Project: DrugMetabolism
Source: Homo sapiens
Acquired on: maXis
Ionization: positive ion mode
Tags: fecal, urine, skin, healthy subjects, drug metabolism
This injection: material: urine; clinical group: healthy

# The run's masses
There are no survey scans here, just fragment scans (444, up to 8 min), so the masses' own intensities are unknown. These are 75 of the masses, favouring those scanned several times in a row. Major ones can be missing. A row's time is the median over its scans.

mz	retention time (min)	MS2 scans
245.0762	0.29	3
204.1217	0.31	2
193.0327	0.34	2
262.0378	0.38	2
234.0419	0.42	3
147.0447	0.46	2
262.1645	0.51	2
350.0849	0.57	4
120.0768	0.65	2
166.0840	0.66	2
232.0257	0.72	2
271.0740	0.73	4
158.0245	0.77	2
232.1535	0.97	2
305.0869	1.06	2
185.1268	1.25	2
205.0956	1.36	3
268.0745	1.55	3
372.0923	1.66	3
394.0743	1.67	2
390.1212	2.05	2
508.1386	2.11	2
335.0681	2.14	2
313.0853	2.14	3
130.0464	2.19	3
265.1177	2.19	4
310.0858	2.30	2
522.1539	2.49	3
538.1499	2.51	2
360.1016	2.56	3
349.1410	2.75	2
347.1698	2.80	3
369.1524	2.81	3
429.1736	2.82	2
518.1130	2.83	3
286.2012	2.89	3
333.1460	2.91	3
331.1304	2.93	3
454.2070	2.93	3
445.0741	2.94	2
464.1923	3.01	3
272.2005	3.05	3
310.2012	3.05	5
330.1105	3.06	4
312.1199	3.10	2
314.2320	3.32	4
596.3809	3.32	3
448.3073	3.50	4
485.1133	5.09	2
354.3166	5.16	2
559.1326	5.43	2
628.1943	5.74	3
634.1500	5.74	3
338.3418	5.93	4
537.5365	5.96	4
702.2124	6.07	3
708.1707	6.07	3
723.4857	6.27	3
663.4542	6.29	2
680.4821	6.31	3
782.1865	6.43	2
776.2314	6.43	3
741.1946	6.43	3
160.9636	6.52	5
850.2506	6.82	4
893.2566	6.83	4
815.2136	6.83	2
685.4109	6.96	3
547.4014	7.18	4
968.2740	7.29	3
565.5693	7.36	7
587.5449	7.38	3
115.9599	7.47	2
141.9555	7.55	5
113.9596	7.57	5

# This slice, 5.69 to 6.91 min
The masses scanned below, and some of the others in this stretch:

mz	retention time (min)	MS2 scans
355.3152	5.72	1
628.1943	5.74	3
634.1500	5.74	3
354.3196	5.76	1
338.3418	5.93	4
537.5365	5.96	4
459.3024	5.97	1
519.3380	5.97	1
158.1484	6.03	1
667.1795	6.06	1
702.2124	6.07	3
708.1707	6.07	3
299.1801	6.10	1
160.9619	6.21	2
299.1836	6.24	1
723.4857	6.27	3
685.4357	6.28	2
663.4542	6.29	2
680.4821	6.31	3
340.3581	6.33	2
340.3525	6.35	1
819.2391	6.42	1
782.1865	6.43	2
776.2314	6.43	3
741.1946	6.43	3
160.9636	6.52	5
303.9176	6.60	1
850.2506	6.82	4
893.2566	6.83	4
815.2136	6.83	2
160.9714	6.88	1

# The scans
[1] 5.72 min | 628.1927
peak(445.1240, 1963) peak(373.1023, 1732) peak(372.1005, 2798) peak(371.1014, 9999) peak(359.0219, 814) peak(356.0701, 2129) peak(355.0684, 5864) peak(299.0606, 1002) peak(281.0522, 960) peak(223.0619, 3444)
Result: Likely siloxane background ion.

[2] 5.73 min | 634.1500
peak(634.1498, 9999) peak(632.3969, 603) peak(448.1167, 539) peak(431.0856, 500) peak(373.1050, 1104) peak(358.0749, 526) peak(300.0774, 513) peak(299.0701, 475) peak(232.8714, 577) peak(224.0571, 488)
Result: Best ion formula, uncertain: C27H30NaO16+. The selected precursor is its M+1 isotope peak.

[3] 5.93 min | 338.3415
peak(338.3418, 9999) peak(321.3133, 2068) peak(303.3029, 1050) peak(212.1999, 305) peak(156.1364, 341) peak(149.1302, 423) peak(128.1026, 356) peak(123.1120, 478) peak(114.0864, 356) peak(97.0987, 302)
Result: Probably FA 22:1 amide, C22H43NO, as [M+H]+.
Peaks:
  m/z 149.1302 C11H17+
  m/z 156.1364 C9H18NO+
  m/z 212.1999 C13H26NO+
  m/z 303.3029 C22H39+ loss of H2O + NH3
  m/z 321.3133 C22H41O+ loss of NH3
  m/z 338.3418 C22H44NO+ (precursor)

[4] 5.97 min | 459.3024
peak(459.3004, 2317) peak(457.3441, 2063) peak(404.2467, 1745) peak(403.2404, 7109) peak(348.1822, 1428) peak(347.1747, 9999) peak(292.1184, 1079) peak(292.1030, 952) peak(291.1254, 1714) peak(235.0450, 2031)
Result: Best ion formula, uncertain: C28H44O3P+. Likely class: Benzene and substituted derivatives. A better scan would help confirm this.
Peaks:
  m/z 347.1747 C20H28O3P+
  m/z 403.2404 C24H36O3P+ loss of C4H8
  m/z 459.3004 C28H44O3P+ (precursor)
Ranked candidates for C28H43O3P [M+H]+:
  0.32 bis(2,4-ditert-butylphenyl) hydrogen phosphite, CC(C)(C)c1ccc(OP(O)Oc2ccc(C(C)(C)C)cc2C(C)(C)C)c(C(C)(C)C)c1
  0.68 none of these

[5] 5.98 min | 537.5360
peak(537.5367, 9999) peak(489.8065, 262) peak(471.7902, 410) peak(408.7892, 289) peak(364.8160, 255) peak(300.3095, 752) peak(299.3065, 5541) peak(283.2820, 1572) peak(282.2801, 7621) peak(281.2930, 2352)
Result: [M+H]+ of C34H68N2O2; a weak lead is N-[2-(hexadecanoylamino)ethyl]hexadecanamide, CCCCCCCCCCCCCCCC(=O)NCCNC(=O)CCCCCCCCCCCCCCC or something close to it. Likely class: Fatty Acyls.
Peaks:
  m/z 281.2930 C18H37N2+
  m/z 282.2801 C18H36NO+
  m/z 299.3065 C18H39N2O+
  m/z 537.5367 C34H69N2O2+ (precursor)

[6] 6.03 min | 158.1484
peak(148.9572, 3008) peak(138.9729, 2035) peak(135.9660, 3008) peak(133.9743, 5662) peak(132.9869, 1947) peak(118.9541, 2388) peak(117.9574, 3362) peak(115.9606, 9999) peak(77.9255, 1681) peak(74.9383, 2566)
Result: Likely inorganic or metal-containing ion. A better scan would help confirm this.

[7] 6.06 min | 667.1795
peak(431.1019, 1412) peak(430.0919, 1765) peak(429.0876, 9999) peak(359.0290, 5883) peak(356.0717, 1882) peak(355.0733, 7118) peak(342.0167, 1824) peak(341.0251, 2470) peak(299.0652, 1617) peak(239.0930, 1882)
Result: Likely siloxane background ion. A better scan would help confirm this.

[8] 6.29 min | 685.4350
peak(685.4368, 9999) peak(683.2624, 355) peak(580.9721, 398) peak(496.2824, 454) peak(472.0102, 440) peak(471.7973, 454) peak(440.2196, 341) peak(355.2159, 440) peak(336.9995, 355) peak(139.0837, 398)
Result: The ion is C42H63NaO4P+. Another ion of the same compound would help confirm this.

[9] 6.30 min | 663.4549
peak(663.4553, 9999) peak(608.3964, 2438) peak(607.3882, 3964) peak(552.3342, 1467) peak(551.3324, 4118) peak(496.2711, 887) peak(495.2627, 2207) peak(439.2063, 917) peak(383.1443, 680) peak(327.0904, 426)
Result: Likely Tris(2,4-di-tert-butylphenyl)phosphate, CC(C)(C)c1ccc(OP(=O)(Oc2ccc(C(C)(C)C)cc2C(C)(C)C)Oc2ccc(C(C)(C)C)cc2C(C)(C)C)c(C(C)(C)C)c1 (C42H63O4P, [M+H]+). Likely class: Organic phosphoric acids and derivatives.
Peaks:
  m/z 495.2627 C30H40O4P+
  m/z 607.3882 C38H56O4P+ loss of C4H8
  m/z 663.4553 C42H64O4P+ (precursor)
Ranked candidates for C42H63O4P [M+H]+:
  0.84 Tris(2,4-di-tert-butylphenyl)phosphate, CC(C)(C)c1ccc(OP(=O)(Oc2ccc(C(C)(C)C)cc2C(C)(C)C)Oc2ccc(C(C)(C)C)cc2C(C)(C)C)c(C(C)(C)C)c1
  0.16 none of these

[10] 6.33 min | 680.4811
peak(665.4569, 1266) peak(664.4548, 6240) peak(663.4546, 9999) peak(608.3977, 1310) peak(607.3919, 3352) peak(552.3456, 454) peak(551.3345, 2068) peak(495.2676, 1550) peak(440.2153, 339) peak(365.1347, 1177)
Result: Elutes with scan 9, and together they fit one molecule, C42H63O4P, as [M+H]+ there and [M+NH4]+ here. Tentatively Tris(2,4-di-tert-butylphenyl)phosphate, CC(C)(C)c1ccc(OP(=O)(Oc2ccc(C(C)(C)C)cc2C(C)(C)C)Oc2ccc(C(C)(C)C)cc2C(C)(C)C)c(C(C)(C)C)c1 (C42H63O4P, [M+NH4]+).
Peaks:
  m/z 495.2676 C30H40O4P+
  m/z 607.3919 C38H56O4P+ loss of C4H11N
  m/z 663.4546 C42H64O4P+ loss of NH3
Ranked candidates for C42H63O4P [M+NH4]+:
  0.64 Tris(2,4-di-tert-butylphenyl)phosphate, CC(C)(C)c1ccc(OP(=O)(Oc2ccc(C(C)(C)C)cc2C(C)(C)C)Oc2ccc(C(C)(C)C)cc2C(C)(C)C)c(C(C)(C)C)c1
  0.36 none of these

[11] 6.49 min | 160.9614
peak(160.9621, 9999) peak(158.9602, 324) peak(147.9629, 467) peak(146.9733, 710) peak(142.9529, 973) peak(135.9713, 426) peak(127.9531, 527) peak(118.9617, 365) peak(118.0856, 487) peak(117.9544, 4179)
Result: Likely inorganic or metal-containing ion.

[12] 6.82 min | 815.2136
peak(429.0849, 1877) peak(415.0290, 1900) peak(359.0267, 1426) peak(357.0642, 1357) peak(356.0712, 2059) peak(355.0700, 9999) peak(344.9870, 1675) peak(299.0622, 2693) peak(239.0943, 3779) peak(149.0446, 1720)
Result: Likely siloxane background ion. A better scan would help confirm this.

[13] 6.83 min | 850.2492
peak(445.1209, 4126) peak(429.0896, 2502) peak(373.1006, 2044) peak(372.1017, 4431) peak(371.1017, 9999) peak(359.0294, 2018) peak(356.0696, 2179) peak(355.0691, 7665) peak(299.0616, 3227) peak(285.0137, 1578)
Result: Likely siloxane background ion. A better scan would help confirm this.

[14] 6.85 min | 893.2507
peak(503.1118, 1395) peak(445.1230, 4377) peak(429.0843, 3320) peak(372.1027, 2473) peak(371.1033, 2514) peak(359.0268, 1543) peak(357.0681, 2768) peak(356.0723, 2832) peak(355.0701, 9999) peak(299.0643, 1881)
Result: Likely siloxane background ion. A better scan would help confirm this.

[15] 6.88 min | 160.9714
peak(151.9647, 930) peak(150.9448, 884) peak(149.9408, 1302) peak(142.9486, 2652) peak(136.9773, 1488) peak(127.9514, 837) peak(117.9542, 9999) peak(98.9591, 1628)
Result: Candidate ion formulas, none certain: C5H5O2S2+, score 0.23.

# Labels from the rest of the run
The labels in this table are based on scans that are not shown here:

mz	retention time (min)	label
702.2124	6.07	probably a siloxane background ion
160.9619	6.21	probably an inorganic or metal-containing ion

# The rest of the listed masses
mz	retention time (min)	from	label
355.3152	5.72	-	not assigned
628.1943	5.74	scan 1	probably a siloxane background ion
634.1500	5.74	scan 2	perhaps an isotope peak of C27H30NaO16+
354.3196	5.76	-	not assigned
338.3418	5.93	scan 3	likely FA 22:1 amide, C22H43NO [M+H]+, usually a lab contaminant
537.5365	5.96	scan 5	tentatively N-[2-(hexadecanoylamino)ethyl]hexadecanamide or an isomer, C34H68N2O2 [M+H]+, usually a lab contaminant
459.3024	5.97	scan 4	tentatively C28H44O3P+
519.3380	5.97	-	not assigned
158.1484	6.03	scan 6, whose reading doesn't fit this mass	not assigned
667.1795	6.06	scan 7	probably a siloxane background ion
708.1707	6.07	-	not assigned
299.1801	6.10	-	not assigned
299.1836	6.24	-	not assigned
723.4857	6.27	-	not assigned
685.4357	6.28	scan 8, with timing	probably [M+Na]+ of the molecule that gives 663.4542 (likely Tris(2,4-di-tert-butylphenyl)phosphate), usually a lab contaminant
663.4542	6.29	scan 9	likely Tris(2,4-di-tert-butylphenyl)phosphate, C42H63O4P [M+H]+, usually a lab contaminant
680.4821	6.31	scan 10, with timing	probably [M+NH4]+ of the molecule that gives 663.4542 (likely Tris(2,4-di-tert-butylphenyl)phosphate), usually a lab contaminant
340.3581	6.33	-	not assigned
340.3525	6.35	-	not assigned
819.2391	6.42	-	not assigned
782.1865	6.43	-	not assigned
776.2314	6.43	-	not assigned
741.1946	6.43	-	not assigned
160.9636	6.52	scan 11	probably an inorganic or metal-containing ion
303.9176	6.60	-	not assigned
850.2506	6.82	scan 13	probably a siloxane background ion
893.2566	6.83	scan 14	probably a siloxane background ion
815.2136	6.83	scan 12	probably a siloxane background ion
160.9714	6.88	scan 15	not assigned

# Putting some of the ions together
- At 6.29 min, 3 masses probably come from one molecule, likely Tris(2,4-di-tert-butylphenyl)phosphate (C42H63O4P), usually a lab contaminant: 663.4542 [M+H]+, 685.4357 [M+Na]+ and 680.4821 [M+NH4]+.